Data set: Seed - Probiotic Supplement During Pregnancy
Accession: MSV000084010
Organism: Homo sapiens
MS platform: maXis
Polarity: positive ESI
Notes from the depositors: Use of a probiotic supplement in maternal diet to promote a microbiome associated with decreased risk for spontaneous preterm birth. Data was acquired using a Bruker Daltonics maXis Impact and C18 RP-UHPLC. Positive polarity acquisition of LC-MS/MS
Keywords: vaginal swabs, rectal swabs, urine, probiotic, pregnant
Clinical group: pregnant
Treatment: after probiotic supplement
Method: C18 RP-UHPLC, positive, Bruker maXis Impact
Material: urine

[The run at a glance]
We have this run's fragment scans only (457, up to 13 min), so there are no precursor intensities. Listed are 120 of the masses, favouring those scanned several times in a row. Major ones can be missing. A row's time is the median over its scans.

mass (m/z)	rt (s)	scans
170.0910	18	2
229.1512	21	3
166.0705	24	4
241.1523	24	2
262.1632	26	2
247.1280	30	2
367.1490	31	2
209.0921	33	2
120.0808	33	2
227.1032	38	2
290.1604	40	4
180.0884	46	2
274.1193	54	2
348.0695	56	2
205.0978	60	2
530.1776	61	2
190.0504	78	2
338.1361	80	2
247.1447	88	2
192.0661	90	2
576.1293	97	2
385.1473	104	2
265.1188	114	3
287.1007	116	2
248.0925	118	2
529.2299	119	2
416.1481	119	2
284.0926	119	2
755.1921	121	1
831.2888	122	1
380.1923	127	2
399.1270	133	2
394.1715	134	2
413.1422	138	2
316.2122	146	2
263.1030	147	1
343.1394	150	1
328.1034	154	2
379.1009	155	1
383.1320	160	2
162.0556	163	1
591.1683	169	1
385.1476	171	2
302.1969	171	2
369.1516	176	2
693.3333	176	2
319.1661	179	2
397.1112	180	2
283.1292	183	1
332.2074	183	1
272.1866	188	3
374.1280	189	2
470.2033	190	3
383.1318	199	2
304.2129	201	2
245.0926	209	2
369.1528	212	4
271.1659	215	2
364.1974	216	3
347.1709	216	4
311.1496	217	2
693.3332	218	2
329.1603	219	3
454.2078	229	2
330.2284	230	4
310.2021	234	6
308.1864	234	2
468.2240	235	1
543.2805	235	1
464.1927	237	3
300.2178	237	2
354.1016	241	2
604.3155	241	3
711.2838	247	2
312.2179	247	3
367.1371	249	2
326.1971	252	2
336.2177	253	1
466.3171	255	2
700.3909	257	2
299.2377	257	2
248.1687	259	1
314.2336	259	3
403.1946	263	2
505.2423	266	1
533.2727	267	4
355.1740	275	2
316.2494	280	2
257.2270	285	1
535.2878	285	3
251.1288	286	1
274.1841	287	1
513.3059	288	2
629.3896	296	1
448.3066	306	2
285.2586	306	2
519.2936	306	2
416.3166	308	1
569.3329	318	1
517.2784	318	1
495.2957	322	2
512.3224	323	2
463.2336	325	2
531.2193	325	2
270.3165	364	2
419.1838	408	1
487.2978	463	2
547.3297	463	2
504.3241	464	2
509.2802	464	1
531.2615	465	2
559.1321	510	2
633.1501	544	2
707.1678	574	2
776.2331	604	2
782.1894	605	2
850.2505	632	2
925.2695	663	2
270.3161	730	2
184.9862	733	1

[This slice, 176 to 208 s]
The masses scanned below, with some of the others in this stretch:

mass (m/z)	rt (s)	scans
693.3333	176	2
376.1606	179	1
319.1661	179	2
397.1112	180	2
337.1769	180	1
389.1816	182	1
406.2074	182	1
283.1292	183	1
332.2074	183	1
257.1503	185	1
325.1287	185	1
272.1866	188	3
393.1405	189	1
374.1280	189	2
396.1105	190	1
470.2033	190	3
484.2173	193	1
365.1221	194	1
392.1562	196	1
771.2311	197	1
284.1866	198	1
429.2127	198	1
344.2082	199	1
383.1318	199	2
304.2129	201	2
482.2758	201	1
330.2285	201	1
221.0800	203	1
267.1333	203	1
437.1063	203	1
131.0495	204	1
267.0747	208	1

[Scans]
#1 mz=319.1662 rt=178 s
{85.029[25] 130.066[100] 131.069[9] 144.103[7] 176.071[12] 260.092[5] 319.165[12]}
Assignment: [M+H]+ of C17H22N2O4; best candidate, uncertain: C[N+](C)(C)CC(CC(=O)[O-])OC(=O)Cc1c[nH]c2ccccc12. Confidence 0.64. Class: Indoles and derivatives.
Assigned peaks:
319.165 precursor
260.092 C14H14NO4+ loss of C3H9N
176.071 C10H10NO2+
144.103 C7H14NO2+
130.066 C9H8N+
85.029 C4H5O2+
Structure candidates for C17H22N2O4 [M+H]+, most likely first:
C[N+](C)(C)CC(CC(=O)[O-])OC(=O)Cc1c[nH]c2ccccc12: 64%
something else: 36%

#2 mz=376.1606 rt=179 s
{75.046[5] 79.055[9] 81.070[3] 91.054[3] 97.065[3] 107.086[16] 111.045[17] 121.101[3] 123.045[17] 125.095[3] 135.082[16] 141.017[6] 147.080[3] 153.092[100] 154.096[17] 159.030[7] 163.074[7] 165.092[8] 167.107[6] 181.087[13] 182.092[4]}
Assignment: Tentative composition C16H26NO9+. Confidence 0.74.
Assigned peaks:
181.087 C10H13O3+
167.107 C10H15O2+
165.092 C10H13O2+
159.030 C6H7O5+
153.092 C9H13O2+
135.082 C9H11O+
123.045 C7H7O2+
111.045 C6H7O2+
107.086 C8H11+
79.055 C6H7+

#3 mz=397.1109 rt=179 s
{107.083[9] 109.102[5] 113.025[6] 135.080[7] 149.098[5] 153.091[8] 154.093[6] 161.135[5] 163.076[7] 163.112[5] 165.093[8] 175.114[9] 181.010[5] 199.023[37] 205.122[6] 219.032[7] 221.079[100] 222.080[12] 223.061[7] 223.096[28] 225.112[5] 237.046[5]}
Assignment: The ion is C16H22NaO10+. Confidence 0.92.
Assigned peaks:
225.112 C12H17O4+
223.096 C10H16NaO4+
223.061 C11H11O5+
221.079 C10H14NaO4+
205.122 C13H17O2+
199.023 C6H8NaO6+
163.112 C11H15O+
163.076 C10H11O2+
153.091 C9H13O2+
135.080 C9H11O+
109.102 C8H13+

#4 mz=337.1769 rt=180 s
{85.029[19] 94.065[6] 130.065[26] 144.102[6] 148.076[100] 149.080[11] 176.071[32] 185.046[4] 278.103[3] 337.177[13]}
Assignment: Tentative composition C17H25N2O5+. Confidence 0.66.
Assigned peaks:
337.177 precursor
185.046 C8H9O5+
176.071 C10H10NO2+
148.076 C9H10NO+
144.102 C7H14NO2+
130.065 C9H8N+
94.065 C6H8N+
85.029 C4H5O2+
Structure candidates for C17H24N2O5 [M+H]+, most likely first:
C[N+](C)(C)CC(CC(=O)[O-])OC(=O)CCC(=O)Nc1ccccc1 (in silico): 14%
something else: 86%

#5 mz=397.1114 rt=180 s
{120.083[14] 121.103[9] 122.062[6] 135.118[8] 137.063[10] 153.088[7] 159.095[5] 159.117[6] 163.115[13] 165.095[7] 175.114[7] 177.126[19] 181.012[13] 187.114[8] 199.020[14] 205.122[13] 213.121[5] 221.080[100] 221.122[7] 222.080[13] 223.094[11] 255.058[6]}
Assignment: Tentative composition C16H22NaO10+. Confidence 0.79.
Assigned peaks:
223.094 C10H16NaO4+
221.080 C10H14NaO4+
205.122 C13H17O2+
181.012 C6H6NaO5+
177.126 C10H18NaO+
159.117 C12H15+
135.118 C10H15+

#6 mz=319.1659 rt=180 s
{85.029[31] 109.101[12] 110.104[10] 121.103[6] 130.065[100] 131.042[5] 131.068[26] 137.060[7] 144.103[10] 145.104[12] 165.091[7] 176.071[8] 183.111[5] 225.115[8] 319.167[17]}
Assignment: [M+H]+ of C17H22N2O4; best candidate, uncertain: C[N+](C)(C)CC(CC(=O)[O-])OC(=O)Cc1c[nH]c2ccccc12. Confidence 0.61.
Assigned peaks:
319.167 precursor
176.071 C10H10NO2+
165.091 C10H13O2+
144.103 C7H14NO2+
137.060 C8H9O2+
130.065 C9H8N+
109.101 C8H13+
85.029 C4H5O2+
Structure candidates for C17H22N2O4 [M+H]+, most likely first:
C[N+](C)(C)CC(CC(=O)[O-])OC(=O)Cc1c[nH]c2ccccc12: 61%
something else: 39%

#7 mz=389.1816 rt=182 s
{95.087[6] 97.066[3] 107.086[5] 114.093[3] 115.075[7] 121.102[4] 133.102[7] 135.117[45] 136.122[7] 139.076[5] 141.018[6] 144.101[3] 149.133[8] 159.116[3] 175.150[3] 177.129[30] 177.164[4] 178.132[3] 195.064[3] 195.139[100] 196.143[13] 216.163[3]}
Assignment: C18H29O9+; most likely C18H28O9 as [M+H]+. No structure assigned. Confidence 0.92.
Assigned peaks:
195.139 C12H19O2+
177.129 C12H17O+
149.133 C11H17+
141.018 C6H5O4+
139.076 C8H11O2+
135.117 C10H15+
133.102 C10H13+
121.102 C9H13+
115.075 C6H11O2+
107.086 C8H11+
95.087 C7H11+

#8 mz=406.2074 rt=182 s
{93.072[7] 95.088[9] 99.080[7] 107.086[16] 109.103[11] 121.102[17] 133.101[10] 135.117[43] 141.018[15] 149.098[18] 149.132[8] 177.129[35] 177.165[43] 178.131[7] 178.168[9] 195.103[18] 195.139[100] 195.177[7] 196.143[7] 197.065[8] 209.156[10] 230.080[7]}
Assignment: Appears at about the same time as scan 7, and the two masses fit one molecule, C18H28O9, as [M+H]+ there and [M+NH4]+ here. So this ion is probably C18H32NO9+.
Assigned peaks:
197.065 C6H13O7+
195.139 C12H19O2+
195.103 C11H15O3+
177.165 C13H21+
177.129 C12H17O+
141.018 C6H5O4+
135.117 C10H15+
133.101 C10H13+
121.102 C9H13+
107.086 C8H11+
99.080 C6H11O+

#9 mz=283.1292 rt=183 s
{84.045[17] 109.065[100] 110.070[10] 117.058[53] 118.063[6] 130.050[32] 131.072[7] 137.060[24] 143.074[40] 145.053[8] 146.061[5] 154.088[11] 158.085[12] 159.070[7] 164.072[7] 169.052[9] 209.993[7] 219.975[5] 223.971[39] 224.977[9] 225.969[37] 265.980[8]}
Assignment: C13H19N2O5+; most likely C13H18N2O5 as [M+H]+. No structure assigned. Confidence 0.78. Class: Carboxylic acids and derivatives. This scan alone may not settle the call.
Assigned peaks:
164.072 C9H10NO2+
158.085 C10H10N2+•
146.061 C9H8NO+
143.074 C10H9N+•
137.060 C8H9O2+
130.050 C5H8NO3+
117.058 C8H7N+•
109.065 C7H9O+
84.045 C4H6NO+

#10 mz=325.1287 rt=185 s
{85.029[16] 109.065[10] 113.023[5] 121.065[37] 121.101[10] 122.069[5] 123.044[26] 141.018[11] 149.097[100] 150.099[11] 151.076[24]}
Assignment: The ion is C16H21O7+. Confidence 0.99. Class: Organooxygen compounds.
Assigned peaks:
151.076 C9H11O2+
149.097 C10H13O+
123.044 C7H7O2+
121.101 C9H13+
121.065 C8H9O+
113.023 C5H5O3+
109.065 C7H9O+
85.029 C4H5O2+

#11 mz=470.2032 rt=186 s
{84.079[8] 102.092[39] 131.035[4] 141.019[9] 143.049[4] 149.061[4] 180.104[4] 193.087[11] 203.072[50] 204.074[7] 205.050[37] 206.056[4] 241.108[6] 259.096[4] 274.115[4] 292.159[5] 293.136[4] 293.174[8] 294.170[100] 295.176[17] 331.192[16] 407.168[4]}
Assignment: Tentative composition C22H32NO10+. Confidence 0.76.
Assigned peaks:
331.192 C20H27O4+
294.170 C16H24NO4+
241.108 C12H17O5+
205.050 C11H9O4+
203.072 C12H11O3+
193.087 C11H13O3+
143.049 C10H7O+
141.019 C6H5O4+
102.092 C5H12NO+

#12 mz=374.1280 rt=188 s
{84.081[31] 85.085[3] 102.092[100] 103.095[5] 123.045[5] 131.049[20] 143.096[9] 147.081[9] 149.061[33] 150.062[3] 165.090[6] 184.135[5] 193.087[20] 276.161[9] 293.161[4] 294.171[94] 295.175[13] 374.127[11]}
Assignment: C16H24NO7S+; most likely C16H23NO7S as [M+H]+. No structure assigned. Confidence 0.92.
Assigned peaks:
374.127 precursor
294.171 C16H24NO4+ loss of SO3
276.161 C16H22NO3+ loss of H2O4S
193.087 C11H13O3+
149.061 C9H9O2+
147.081 C10H11O+
131.049 C9H7O+
123.045 C7H7O2+
102.092 C5H12NO+
84.081 C5H10N+
Structure candidates for C16H23NO7S [M+H]+, most likely first:
O=C(CCCCc1ccc(O)c(OS(=O)(=O)O)c1)N1CCC(O)CC1: 46%
O=C(CCCCc1ccc(O)c(OS(=O)(=O)O)c1)N1CCCC(O)C1 (in silico): 3%
something else: 51%

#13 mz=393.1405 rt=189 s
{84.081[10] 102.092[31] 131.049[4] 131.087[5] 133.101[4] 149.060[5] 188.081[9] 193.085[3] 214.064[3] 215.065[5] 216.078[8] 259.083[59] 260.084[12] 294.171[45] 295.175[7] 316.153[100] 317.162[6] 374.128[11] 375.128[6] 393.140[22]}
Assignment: Tentative composition C17H21N4O7+. Confidence 0.73. Class: Pteridines and derivatives. This scan alone may not settle the call.
Assigned peaks:
393.140 precursor
216.078 C11H10N3O2+
149.060 C9H9O2+
133.101 C10H13+
131.087 C10H11+
102.092 C5H12NO+
84.081 C5H10N+
Structure candidates for C17H20N4O7 [M+H]+, most likely first:
Cc1cc2nc3c(=O)[nH]c(=O)nc-3n(CC(O)C(O)C(O)CO)c2cc1CO: 14%
Riboflavol, Cc1cc2nc3c(=O)n(O)c(=O)nc-3n(CC(O)C(O)C(O)CO)c2cc1C: 13%
COc1cc2c(cc1C)nc1c(=O)[nH]c(=O)nc-1n2CC(O)C(O)C(O)CO: 5%
Cc1cc2c(cc1C)[n+]([O-])c1c(=O)[nH]c(=O)nc-1n2CC(O)C(O)C(O)CO: 3%
something else: 65%

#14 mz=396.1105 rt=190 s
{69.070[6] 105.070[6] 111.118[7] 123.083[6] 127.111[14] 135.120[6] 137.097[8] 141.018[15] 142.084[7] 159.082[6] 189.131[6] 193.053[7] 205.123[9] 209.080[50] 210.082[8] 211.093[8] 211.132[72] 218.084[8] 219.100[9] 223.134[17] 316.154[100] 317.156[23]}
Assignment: Comes out with scan 12, and the two masses fit one molecule, C16H23NO7S, as [M+H]+ there and [M+Na]+ here. The ion is then C16H23NNaO7S+.
Assigned peaks:
316.154 C16H23NNaO4+ loss of SO3
223.134 C13H19O3+
219.100 C11H16NaO3+
211.132 C10H20NaO3+
209.080 C9H14NaO4+
205.123 C13H17O2+
193.053 C7H13O4S+
189.131 C10H21OS+
159.082 C11H11O+
142.084 C5H13NNaO2+
141.018 C6H5O4+
137.097 C9H13O+
105.070 C8H9+
69.070 C5H9+

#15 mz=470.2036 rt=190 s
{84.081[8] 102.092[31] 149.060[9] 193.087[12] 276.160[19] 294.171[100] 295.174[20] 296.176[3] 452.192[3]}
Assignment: Tentative composition C22H32NO10+. Confidence 0.66.
Assigned peaks:
294.171 C16H24NO4+
276.160 C16H22NO3+
193.087 C11H13O3+
149.060 C9H9O2+
102.092 C5H12NO+
84.081 C5H10N+

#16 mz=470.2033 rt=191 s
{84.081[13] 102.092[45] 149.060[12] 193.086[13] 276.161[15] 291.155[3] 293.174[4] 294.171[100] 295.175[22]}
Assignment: Tentative composition C22H32NO10+. Confidence 0.66.
Assigned peaks:
294.171 C16H24NO4+
293.174 C17H25O4+
276.161 C16H22NO3+
193.086 C11H13O3+
149.060 C9H9O2+
102.092 C5H12NO+
84.081 C5H10N+

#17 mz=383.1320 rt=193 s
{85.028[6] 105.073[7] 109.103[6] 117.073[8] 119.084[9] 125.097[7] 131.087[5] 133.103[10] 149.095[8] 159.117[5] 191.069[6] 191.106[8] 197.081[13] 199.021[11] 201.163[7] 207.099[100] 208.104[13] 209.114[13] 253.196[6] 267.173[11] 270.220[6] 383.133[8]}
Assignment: C16H24NaO9+; most likely C16H24O9 as [M+Na]+. No structure assigned. Confidence 0.82.
Assigned peaks:
383.133 precursor
207.099 C10H16NaO3+
199.021 C6H8NaO6+
197.081 C10H13O4+
191.106 C12H15O2+
191.069 C9H12NaO3+
159.117 C12H15+
149.095 C8H14NaO+
131.087 C10H11+
125.097 C8H13O+
85.028 C4H5O2+
Structure candidates for C16H24O9 [M+Na]+, most likely first:
CC(=CCO)CCC=C(C)C(=O)OC1OC(C(=O)O)C(O)C(O)C1O (in silico): 12%
CC(=CC1C(C(=O)OC2OC(C(=O)O)C(O)C(O)C2O)C1(C)C)CO: 6%
something else: 82%

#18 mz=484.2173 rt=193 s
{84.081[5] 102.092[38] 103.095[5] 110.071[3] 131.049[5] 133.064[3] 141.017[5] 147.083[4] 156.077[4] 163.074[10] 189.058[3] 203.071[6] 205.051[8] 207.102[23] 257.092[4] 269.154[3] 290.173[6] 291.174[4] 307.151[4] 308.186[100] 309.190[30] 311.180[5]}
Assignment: C23H34NO10+; most likely C23H33NO10 as [M+H]+. No structure assigned. Confidence 0.78.
Assigned peaks:
308.186 C17H26NO4+
207.102 C12H15O3+
203.071 C12H11O3+
131.049 C9H7O+
102.092 C5H12NO+
84.081 C5H10N+

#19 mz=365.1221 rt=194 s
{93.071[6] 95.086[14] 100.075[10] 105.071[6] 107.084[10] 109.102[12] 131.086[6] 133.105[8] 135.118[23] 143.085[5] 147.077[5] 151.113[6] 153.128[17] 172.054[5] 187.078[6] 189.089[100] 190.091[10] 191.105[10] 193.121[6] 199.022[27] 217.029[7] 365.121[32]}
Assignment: C16H22NaO8+; most likely C16H22O8 as [M+Na]+. No structure assigned. Confidence 0.93.
Assigned peaks:
365.121 precursor
199.022 C6H8NaO6+
193.121 C10H18NaO2+
191.105 C10H16NaO2+
189.089 C10H14NaO2+
153.128 C10H17O+
143.085 C11H11+
131.086 C10H11+
109.102 C8H13+
105.071 C8H9+
95.086 C7H11+
93.071 C7H9+

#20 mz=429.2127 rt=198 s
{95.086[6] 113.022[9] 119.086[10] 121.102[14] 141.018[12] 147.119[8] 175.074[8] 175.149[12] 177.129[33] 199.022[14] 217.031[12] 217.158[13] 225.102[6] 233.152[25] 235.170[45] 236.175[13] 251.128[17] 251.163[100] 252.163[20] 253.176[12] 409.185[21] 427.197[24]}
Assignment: The ion is C21H33O9+. This scan alone may not settle the call.

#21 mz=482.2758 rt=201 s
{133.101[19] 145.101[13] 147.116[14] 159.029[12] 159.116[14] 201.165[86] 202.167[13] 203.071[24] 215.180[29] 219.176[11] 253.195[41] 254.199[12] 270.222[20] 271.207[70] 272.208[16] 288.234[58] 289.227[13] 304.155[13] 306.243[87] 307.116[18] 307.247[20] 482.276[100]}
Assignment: C25H40NO8+; most likely C25H39NO8 as [M+H]+. No structure assigned. Confidence 0.90. Class: Steroids and steroid derivatives.
Assigned peaks:
482.276 precursor
306.243 C19H32NO2+
304.155 C17H22NO4+
288.234 C19H30NO+
271.207 C19H27O+
270.222 C19H28N+
253.195 C19H25+
219.176 C15H23O+
215.180 C16H23+
203.071 C12H11O3+
201.165 C15H21+
159.029 C6H7O5+
147.116 C11H15+
145.101 C11H13+
133.101 C10H13+

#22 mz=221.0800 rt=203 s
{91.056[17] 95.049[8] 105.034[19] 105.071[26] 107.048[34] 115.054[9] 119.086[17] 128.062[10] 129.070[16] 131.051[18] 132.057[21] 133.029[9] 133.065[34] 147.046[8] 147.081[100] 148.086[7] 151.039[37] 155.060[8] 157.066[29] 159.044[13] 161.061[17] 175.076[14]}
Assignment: Low-mass fragments fit 129.070 C10H9+, 119.086 C9H11+, 115.054 C9H7+, 105.071 C8H9+.

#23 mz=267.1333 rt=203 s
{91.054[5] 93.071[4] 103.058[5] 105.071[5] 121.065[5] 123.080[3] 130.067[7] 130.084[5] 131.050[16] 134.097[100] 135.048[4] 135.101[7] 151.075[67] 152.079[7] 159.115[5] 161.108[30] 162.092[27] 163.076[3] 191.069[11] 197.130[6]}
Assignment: Tentative composition C13H19N2O4+. This scan alone may not settle the call. Confidence 0.69.
Assigned peaks:
197.130 C10H17N2O2+ loss of C3H2O2
162.092 C10H12NO+
161.108 C10H13N2+
151.075 C9H11O2+
134.097 C9H12N+
131.050 C9H7O+
121.065 C8H9O+
105.071 C8H9+
93.071 C7H9+
91.054 C7H7+
Structure candidates for C13H18N2O4 [M+H]+, most likely first:
CC(=O)NC(CCCCn1cccc1C=O)C(=O)O (in silico): 12%
something else: 88%

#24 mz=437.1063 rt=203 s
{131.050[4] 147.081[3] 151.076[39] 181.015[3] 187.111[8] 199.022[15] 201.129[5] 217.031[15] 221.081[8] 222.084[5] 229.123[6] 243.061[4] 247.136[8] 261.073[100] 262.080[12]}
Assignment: C18H22NaO11+; most likely C18H22O11 as [M+Na]+. No structure assigned. Confidence 0.91.
Assigned peaks:
261.073 C12H14NaO5+
229.123 C15H17O2+
221.081 C12H13O4+
217.031 C6H10NaO7+
199.022 C6H8NaO6+
151.076 C9H11O2+

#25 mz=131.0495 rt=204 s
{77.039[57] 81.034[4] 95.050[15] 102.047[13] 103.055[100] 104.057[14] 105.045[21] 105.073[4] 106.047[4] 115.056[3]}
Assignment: The ion is C9H7O+. Confidence 1.00.
Assigned peaks:
103.055 C8H7+ loss of CO
102.047 C8H6+•
77.039 C6H5+ loss of C3H2O

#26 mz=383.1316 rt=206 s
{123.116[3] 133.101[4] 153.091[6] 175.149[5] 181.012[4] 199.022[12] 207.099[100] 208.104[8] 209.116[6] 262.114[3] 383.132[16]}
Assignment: C16H24NaO9+; most likely C16H24O9 as [M+Na]+. No structure assigned. Confidence 0.86.
Assigned peaks:
383.132 precursor
209.116 C10H18NaO3+
207.099 C10H16NaO3+
199.022 C6H8NaO6+
175.149 C13H19+
153.091 C9H13O2+
133.101 C10H13+

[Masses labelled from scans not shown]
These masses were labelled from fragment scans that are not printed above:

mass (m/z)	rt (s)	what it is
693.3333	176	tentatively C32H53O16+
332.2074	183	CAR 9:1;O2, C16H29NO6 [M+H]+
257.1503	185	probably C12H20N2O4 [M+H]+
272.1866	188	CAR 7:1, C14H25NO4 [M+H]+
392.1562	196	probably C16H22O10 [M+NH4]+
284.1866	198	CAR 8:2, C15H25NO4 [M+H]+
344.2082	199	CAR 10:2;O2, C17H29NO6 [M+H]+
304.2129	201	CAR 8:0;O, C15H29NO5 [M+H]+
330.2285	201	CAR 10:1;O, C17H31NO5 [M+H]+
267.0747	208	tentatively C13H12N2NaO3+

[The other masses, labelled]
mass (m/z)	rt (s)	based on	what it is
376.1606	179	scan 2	tentatively C16H26NO9+
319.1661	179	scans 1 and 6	tentatively C[N+](C)(C)CC(CC(=O)[O-])OC(=O)Cc1c[nH]c2ccccc12, C17H22N2O4 [M+H]+
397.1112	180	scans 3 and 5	C16H22NaO10+
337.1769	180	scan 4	tentatively C17H25N2O5+
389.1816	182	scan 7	probably C18H28O9 [M+H]+
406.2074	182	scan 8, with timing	probably [M+NH4]+ of the molecule that gives 389.1816 (C18H28O9)
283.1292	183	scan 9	probably C13H18N2O5 [M+H]+
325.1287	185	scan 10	C16H21O7+
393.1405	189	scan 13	tentatively C17H21N4O7+
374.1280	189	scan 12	probably C16H23NO7S [M+H]+
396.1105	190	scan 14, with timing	probably [M+Na]+ of the molecule that gives 374.1280 (C16H23NO7S)
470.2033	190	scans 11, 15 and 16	tentatively C22H32NO10+
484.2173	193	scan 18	probably C23H33NO10 [M+H]+
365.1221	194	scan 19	probably C16H22O8 [M+Na]+
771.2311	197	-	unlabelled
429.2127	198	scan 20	probably C21H33O9+
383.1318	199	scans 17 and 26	probably C16H24O9 [M+Na]+
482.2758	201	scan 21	probably C25H39NO8 [M+H]+
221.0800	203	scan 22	unlabelled
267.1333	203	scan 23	tentatively C13H19N2O4+
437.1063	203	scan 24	probably C18H22O11 [M+Na]+
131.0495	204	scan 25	C9H7O+

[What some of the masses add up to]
- At 182 s, 2 masses probably come from one molecule, C18H28O9: 389.1816 [M+H]+ and 406.2074 [M+NH4]+.
- At 189 s, 2 masses probably come from one molecule, C16H23NO7S: 374.1280 [M+H]+ and 396.1105 [M+Na]+.